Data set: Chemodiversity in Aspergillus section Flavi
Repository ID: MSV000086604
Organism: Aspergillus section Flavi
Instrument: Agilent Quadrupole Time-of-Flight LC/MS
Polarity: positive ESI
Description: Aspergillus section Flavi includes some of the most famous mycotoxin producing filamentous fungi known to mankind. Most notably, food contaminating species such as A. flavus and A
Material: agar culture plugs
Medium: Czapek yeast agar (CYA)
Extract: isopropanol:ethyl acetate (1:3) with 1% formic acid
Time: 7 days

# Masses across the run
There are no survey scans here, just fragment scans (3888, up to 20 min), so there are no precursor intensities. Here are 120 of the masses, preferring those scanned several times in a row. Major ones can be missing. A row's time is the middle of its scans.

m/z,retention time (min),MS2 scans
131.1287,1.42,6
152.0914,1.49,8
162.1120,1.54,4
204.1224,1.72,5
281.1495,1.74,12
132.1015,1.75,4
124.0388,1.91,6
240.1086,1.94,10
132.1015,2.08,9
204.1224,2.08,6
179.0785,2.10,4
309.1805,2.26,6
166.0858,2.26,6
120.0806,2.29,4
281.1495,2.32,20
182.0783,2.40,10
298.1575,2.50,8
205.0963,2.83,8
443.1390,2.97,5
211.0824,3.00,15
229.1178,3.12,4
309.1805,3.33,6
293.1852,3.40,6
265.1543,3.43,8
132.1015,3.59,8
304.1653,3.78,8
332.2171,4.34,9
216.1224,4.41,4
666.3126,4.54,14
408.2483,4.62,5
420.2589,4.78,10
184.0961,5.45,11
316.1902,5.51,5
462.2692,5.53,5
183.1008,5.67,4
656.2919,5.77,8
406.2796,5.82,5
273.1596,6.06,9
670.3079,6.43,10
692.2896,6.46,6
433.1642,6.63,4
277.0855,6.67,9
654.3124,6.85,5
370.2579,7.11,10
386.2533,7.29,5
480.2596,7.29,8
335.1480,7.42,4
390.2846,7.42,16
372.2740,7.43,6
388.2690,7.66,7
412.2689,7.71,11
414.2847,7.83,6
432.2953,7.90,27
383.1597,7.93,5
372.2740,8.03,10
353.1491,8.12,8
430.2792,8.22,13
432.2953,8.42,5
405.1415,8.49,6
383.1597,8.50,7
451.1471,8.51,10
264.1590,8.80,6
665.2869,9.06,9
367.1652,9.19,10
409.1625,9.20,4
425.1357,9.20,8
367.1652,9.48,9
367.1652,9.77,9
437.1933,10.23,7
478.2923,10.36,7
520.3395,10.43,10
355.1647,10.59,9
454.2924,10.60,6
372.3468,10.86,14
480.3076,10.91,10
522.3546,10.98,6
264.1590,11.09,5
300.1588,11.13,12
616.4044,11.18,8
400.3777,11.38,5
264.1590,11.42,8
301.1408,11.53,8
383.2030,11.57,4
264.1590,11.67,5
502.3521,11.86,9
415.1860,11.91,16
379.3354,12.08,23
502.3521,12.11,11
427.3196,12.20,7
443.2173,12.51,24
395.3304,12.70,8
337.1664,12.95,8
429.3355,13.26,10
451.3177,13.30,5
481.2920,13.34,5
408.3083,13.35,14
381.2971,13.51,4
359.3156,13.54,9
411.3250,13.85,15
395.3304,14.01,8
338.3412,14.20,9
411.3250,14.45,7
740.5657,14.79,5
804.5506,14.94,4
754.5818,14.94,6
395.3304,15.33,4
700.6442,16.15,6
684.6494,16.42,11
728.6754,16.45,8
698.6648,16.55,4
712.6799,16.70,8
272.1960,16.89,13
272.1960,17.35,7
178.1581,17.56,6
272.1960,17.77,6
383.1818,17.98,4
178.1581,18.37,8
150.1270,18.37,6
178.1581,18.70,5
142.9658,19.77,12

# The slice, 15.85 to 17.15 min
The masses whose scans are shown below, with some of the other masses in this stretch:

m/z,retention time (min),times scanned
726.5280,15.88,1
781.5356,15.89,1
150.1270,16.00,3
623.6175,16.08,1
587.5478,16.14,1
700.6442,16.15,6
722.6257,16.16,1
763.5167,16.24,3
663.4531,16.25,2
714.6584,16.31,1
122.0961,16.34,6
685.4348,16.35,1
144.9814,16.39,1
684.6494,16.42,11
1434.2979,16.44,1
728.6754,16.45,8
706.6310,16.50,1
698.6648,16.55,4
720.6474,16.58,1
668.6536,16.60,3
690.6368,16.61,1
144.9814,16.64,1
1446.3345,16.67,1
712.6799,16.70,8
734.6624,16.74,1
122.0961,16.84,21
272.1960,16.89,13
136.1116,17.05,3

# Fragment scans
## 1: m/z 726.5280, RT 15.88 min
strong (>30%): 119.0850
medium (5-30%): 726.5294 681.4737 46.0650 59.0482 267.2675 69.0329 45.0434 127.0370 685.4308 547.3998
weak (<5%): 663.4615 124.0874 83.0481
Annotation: By mass alone: 119.0850 C9H11+, 46.0650 C2H8N+.

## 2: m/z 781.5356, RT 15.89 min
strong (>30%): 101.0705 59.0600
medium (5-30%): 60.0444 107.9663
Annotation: By mass alone: 101.0705 C4H9N2O+, 60.0444 C2H6NO+, 59.0600 C2H7N2+.

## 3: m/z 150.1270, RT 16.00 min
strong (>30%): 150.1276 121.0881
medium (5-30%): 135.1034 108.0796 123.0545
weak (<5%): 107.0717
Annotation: The ion is C10H16N+. Confidence 1.00.
Peak assignments:
  150.1276 = precursor
  135.1034 = C9H13N+•
  121.0881 = C8H11N+•
  108.0796 = C7H10N+

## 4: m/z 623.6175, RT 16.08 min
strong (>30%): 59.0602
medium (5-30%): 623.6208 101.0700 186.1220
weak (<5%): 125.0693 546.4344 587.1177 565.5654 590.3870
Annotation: By mass alone: 101.0700 C4H9N2O+, 59.0602 C2H7N2+.

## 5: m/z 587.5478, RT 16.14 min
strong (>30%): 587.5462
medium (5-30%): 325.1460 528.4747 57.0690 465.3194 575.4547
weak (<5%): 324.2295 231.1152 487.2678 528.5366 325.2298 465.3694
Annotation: Precursor loses C3H9N to 528.4747. By mass alone: 57.0690 C4H9+.

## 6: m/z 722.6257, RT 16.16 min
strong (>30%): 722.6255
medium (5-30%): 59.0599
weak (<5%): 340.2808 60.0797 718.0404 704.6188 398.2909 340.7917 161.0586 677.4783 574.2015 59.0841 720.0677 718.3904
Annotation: The ion is C42H85NNaO6+. Another ion of the same compound would help confirm this.

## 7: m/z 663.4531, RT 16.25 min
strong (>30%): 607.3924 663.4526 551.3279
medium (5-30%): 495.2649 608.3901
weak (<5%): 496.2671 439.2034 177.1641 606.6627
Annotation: Likely Tris(2,4-di-tert-butylphenyl)phosphate, CC(C)(C)c1ccc(OP(=O)(Oc2ccc(C(C)(C)C)cc2C(C)(C)C)Oc2ccc(C(C)(C)C)cc2C(C)(C)C)c(C(C)(C)C)c1 (C42H63O4P, [M+H]+).

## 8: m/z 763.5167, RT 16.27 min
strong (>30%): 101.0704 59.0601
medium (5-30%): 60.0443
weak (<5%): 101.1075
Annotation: By mass alone: 101.0704 C4H9N2O+, 60.0443 C2H6NO+, 59.0601 C2H7N2+.

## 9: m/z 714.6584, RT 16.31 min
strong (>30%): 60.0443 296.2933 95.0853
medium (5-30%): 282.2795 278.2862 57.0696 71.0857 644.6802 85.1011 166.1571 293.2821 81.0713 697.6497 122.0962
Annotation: Precursor ion composition C43H88NO6+; no structure assigned.
Peak assignments:
  296.2933 = C19H38NO+
  293.2821 = C20H37O+
  282.2795 = C18H36NO+
  122.0962 = C8H12N+
  95.0853 = C7H11+
  85.1011 = C6H13+
  71.0857 = C5H11+
  60.0443 = C2H6NO+
  57.0696 = C4H9+

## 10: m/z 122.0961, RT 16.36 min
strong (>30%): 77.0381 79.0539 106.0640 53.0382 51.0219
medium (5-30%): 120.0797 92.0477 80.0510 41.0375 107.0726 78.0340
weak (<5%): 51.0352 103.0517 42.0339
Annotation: Likely formula C8H11N ([M+H]+, ion C8H12N+). Confidence 0.99. Likely class: Pyridines and derivatives.
Peak assignments:
  107.0726 = C7H9N+•
  106.0640 = C7H8N+
  79.0539 = C6H7+
  78.0340 = C5H4N+
  77.0381 = C6H5+
  53.0382 = C4H5+
  51.0219 = C4H3+
Structure candidates for C8H11N [M+H]+, most likely first:
  2,4,6-Trimethylpyridine, Cc1cc(C)nc(C)c1: 0.28
  2,3,6-trimethylpyridine, Cc1ccc(C)c(C)n1: 0.06
  2,3,5-Trimethylpyridine, Cc1cnc(C)c(C)c1: 0.04
  not listed: 0.62

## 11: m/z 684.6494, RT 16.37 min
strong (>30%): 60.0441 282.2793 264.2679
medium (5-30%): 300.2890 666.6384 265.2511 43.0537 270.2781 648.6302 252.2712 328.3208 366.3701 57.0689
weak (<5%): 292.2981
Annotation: Likely formula C42H85NO5 ([M+H]+, ion C42H86NO5+). Confidence 0.96. Likely class: Sphingolipids.
Peak assignments:
  666.6384 = C42H84NO4+
  648.6302 = C42H82NO3+
  328.3208 = C20H42NO2+
  300.2890 = C18H38NO2+
  292.2981 = C20H38N+
  282.2793 = C18H36NO+
  270.2781 = C17H36NO+
  265.2511 = C18H33O+
  264.2679 = C18H34N+
  60.0441 = C2H6NO+
  57.0689 = C4H9+
  43.0537 = C3H7+

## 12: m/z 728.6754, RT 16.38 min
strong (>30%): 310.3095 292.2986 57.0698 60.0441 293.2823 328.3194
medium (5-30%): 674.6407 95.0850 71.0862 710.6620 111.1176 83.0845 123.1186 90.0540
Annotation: Best ion formula, uncertain: C44H90NO6+. Confidence 0.80.
Peak assignments:
  710.6620 = C44H88NO5+
  674.6407 = C44H84NO3+
  328.3194 = C20H42NO2+
  310.3095 = C20H40NO+
  293.2823 = C20H37O+
  292.2986 = C20H38N+
  95.0850 = C7H11+
  90.0540 = C3H8NO2+
  83.0845 = C6H11+
  71.0862 = C5H11+
  60.0441 = C2H6NO+
  57.0698 = C4H9+

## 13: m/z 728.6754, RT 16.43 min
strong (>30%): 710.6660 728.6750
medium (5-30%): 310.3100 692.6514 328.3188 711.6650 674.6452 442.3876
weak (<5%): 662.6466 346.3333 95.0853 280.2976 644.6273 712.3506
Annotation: Likely the lipid Cer 44:0;O5 (C44H89NO6, [M+H]+). Confidence 0.77.
Peak assignments:
  728.6750 = precursor
  710.6660 = C44H88NO5+
  692.6514 = C44H86NO4+
  674.6452 = C44H84NO3+
  442.3876 = C26H52NO4+
  328.3188 = C20H42NO2+
  310.3100 = C20H40NO+

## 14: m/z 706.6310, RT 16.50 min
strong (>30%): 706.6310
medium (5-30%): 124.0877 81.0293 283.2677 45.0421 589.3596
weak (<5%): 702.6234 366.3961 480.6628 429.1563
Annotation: Best ion formula, uncertain: C42H85NNaO5+. Another ion of the same compound would help confirm this.

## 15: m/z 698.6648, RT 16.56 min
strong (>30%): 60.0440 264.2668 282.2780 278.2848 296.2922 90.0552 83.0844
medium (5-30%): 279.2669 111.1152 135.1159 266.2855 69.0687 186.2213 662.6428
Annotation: Likely formula C43H87NO5 ([M+H]+, ion C43H88NO5+). Confidence 0.78. Likely class: Sphingolipids.
Peak assignments:
  662.6428 = C43H84NO3+
  282.2780 = C18H36NO+
  279.2669 = C19H35O+
  278.2848 = C19H36N+
  264.2668 = C18H34N+
  186.2213 = C12H28N+
  135.1159 = C10H15+
  90.0552 = C3H8NO2+
  83.0844 = C6H11+
  69.0687 = C5H9+
  60.0440 = C2H6NO+

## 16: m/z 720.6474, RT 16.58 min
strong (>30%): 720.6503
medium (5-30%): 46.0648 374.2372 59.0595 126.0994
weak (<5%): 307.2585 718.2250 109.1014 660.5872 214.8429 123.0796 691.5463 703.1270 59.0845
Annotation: Elutes with scan 15, and the two masses fit one molecule, C43H87NO5, as [M+H]+ there and [M+Na]+ here. Going by this scan only: By mass alone: 109.1014 C8H13+, 59.0595 C2H7N2+, 46.0648 C2H8N+.

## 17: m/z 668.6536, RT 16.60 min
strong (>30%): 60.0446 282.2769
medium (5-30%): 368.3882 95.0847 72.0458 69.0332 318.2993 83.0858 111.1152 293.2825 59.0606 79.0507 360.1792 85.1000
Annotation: Likely formula C42H85NO4 ([M+H]+, ion C42H86NO4+). Confidence 0.92.
Peak assignments:
  368.3882 = C24H50NO+
  318.2993 = C18H40NO3+
  293.2825 = C20H37O+
  95.0847 = C7H11+
  85.1000 = C6H13+
  83.0858 = C6H11+
  69.0332 = C4H5O+
  60.0446 = C2H6NO+

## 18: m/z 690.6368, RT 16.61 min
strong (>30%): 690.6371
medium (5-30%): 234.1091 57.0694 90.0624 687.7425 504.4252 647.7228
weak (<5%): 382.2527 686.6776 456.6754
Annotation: Appears at about the same time as scan 17, and the two masses fit one molecule, C42H85NO4, as [M+H]+ there and [M+Na]+ here. So this ion is probably C42H85NNaO4+.

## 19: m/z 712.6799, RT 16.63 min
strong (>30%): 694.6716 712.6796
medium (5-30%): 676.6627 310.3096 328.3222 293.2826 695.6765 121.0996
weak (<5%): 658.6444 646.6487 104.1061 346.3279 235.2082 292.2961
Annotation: A weak lead: Cer 44:0;O4, C44H89NO5, [M+H]+. A better scan would help confirm this. Confidence 0.69.
Peak assignments:
  712.6796 = precursor
  694.6716 = C44H88NO4+
  646.6487 = C43H84NO2+
  310.3096 = C20H40NO+
  293.2826 = C20H37O+
  104.1061 = C5H14NO+

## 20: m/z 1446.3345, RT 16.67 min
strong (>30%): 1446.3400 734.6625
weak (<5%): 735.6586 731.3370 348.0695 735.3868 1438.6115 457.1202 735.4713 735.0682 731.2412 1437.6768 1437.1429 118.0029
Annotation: Appears at about the same time as scan 19, and together they fit one molecule, C44H89NO5, as [M+H]+ there and [2M+Na]+ here. That would make the ion C88H178N2NaO10+.

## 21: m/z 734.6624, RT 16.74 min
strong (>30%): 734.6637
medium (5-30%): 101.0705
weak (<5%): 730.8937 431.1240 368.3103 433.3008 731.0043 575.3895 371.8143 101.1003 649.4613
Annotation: Comes out with scan 19, and the two masses fit one molecule, C44H89NO5, as [M+H]+ there and [M+Na]+ here. The ion is then C44H89NNaO5+.

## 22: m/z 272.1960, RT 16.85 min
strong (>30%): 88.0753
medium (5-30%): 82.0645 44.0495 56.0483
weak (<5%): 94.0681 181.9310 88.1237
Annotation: Best ion formula, uncertain: C13H26N3O3+. A better scan would help confirm this. Confidence 0.69.
Peak assignments:
  88.0753 = C4H10NO+
  82.0645 = C5H8N+
  44.0495 = C2H6N+

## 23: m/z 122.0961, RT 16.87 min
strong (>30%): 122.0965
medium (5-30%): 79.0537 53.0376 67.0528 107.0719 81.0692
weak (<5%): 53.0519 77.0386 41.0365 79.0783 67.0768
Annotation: The ion is C8H12N+. Confidence 0.98. Likely class: Pyridines and derivatives. A better scan would help confirm this.
Peak assignments:
  122.0965 = precursor
  107.0719 = C7H9N+•
  81.0692 = C6H9+
  79.0537 = C6H7+
  77.0386 = C6H5+
  53.0376 = C4H5+

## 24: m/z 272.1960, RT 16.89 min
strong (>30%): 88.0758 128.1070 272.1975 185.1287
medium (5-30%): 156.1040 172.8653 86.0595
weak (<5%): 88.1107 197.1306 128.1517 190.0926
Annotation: Best ion formula, uncertain: C13H26N3O3+. A better scan would help confirm this. Confidence 0.68.
Peak assignments:
  272.1975 = precursor
  185.1287 = C9H17N2O2+
  128.1070 = C7H14NO+
  88.0758 = C4H10NO+
  86.0595 = C4H8NO+

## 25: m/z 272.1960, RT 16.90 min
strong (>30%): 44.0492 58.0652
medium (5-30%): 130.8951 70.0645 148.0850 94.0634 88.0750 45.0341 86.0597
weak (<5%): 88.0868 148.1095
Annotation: Best ion formula, uncertain: C13H26N3O3+. A better scan would help confirm this. Confidence 0.69.
Peak assignments:
  88.0750 = C4H10NO+
  86.0597 = C4H8NO+
  70.0645 = C4H8N+
  58.0652 = C3H8N+
  45.0341 = C2H5O+
  44.0492 = C2H6N+

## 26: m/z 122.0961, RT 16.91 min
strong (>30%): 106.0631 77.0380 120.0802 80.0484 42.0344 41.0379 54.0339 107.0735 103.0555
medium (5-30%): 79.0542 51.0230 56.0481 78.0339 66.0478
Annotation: Likely formula C8H11N ([M+H]+, ion C8H12N+). Confidence 0.94.
Peak assignments:
  107.0735 = C7H9N+•
  80.0484 = C5H6N+
  79.0542 = C6H7+
  78.0339 = C5H4N+
  77.0380 = C6H5+
  54.0339 = C3H4N+
  51.0230 = C4H3+
  42.0344 = C2H4N+
  41.0379 = C3H5+
Structure candidates for C8H11N [M+H]+, most likely first:
  N,N-Dimethylaniline, CN(C)c1ccccc1: 0.13
  2,4,6-Trimethylpyridine, Cc1cc(C)nc(C)c1: 0.11
  N-methylbenzylamine, CNCc1ccccc1: 0.10
  not listed: 0.66

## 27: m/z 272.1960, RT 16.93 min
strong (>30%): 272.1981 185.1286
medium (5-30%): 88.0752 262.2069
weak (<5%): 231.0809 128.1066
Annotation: Formula candidates: C13H26N3O3+ 0.54. Top candidate: [M+H]+ of C13H25N3O3. Assuming C13H26N3O3+: peaks explained: 185.1286 C9H17N2O2+, 128.1066 C7H14NO+, 88.0752 C4H10NO+.

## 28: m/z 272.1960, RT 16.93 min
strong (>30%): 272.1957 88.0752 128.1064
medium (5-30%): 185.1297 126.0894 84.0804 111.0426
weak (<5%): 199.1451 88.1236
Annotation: Best ion formula, uncertain: C13H26N3O3+. A better scan would help confirm this. Confidence 0.68.
Peak assignments:
  272.1957 = precursor
  128.1064 = C7H14NO+
  88.0752 = C4H10NO+
  84.0804 = C5H10N+

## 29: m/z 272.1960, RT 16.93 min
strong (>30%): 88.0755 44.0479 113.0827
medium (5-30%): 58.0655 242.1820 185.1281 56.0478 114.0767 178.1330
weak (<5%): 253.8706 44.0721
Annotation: Best ion formula, uncertain: C13H26N3O3+. A better scan would help confirm this. Confidence 0.69.
Peak assignments:
  185.1281 = C9H17N2O2+
  178.1330 = C10H16N3+
  88.0755 = C4H10NO+
  58.0655 = C3H8N+

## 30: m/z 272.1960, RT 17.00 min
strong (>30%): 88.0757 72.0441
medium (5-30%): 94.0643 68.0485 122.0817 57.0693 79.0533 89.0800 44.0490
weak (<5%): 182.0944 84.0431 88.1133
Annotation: Best ion formula, uncertain: C13H26N3O3+. A better scan would help confirm this. Confidence 0.73.
Peak assignments:
  122.0817 = C4H12NO3+
  94.0643 = C6H8N+
  88.0757 = C4H10NO+
  79.0533 = C6H7+
  72.0441 = C3H6NO+
  68.0485 = C4H6N+
  57.0693 = C4H9+
  44.0490 = C2H6N+

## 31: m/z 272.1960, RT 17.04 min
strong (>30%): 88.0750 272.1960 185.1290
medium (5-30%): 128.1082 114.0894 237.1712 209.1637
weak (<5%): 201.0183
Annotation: Likely formula C13H25N3O3 ([M+H]+, ion C13H26N3O3+). A better scan would help confirm this. Confidence 0.73.
Peak assignments:
  272.1960 = precursor
  209.1637 = C12H21N2O+
  88.0750 = C4H10NO+

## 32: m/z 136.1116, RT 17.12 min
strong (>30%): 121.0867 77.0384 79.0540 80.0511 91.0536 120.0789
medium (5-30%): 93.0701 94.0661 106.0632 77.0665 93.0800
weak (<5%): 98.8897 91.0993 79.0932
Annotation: The ion is C9H14N+. A better scan would help confirm this. Confidence 0.98.
Peak assignments:
  93.0701 = C7H9+
  91.0536 = C7H7+
  79.0540 = C6H7+
  77.0384 = C6H5+

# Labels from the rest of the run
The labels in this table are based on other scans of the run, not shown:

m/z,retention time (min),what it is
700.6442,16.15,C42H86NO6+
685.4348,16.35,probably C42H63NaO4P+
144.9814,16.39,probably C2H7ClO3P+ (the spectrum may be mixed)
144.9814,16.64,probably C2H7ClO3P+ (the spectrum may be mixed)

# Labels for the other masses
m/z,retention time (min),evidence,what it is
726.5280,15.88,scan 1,unassigned
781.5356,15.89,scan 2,unassigned
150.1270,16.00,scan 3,C10H16N+
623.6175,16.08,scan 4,unassigned
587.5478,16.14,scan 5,unassigned
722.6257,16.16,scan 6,probably C42H85NNaO6+
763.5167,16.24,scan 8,unassigned
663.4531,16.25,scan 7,"likely Tris(2,4-di-tert-butylphenyl)phosphate, C42H63O4P [M+H]+, usually a lab contaminant"
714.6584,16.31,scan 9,C43H88NO6+
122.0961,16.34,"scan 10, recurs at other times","probably C8H11N [M+H]+ (perhaps background, or a peak's tail)"
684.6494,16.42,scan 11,probably C42H85NO5 [M+H]+
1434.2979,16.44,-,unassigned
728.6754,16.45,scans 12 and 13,"likely Cer 44:0;O5, C44H89NO6 [M+H]+"
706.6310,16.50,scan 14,tentatively C42H85NNaO5+
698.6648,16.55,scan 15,probably C43H87NO5 [M+H]+
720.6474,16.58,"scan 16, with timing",probably [M+Na]+ of the molecule that gives 698.6648 (C43H87NO5)
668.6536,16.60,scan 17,probably C42H85NO4 [M+H]+
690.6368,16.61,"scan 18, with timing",probably [M+Na]+ of the molecule that gives 668.6536 (C42H85NO4)
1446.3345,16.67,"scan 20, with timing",probably [2M+Na]+ of the molecule that gives 712.6799 (tentatively Cer 44:0;O4)
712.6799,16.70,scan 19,"tentatively Cer 44:0;O4, C44H89NO5 [M+H]+"
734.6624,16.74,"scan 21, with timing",probably [M+Na]+ of the molecule that gives 712.6799 (tentatively Cer 44:0;O4)
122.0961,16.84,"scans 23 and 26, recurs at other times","probably C8H11N [M+H]+ (perhaps background, or a peak's tail)"
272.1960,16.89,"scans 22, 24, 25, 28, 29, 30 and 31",probably C13H25N3O3 [M+H]+
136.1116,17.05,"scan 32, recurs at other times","probably C9H14N+ (perhaps background, or a peak's tail)"

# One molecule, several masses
- At 16.55 min, 2 masses probably come from one molecule, C43H87NO5: 698.6648 [M+H]+ and 720.6474 [M+Na]+.
- At 16.60 min, 2 masses probably come from one molecule, C42H85NO4: 668.6536 [M+H]+ and 690.6368 [M+Na]+.
- At 16.70 min, 3 masses probably come from one molecule, tentatively Cer 44:0;O4 (C44H89NO5): 712.6799 [M+H]+, 734.6624 [M+Na]+ and 1446.3345 [2M+Na]+.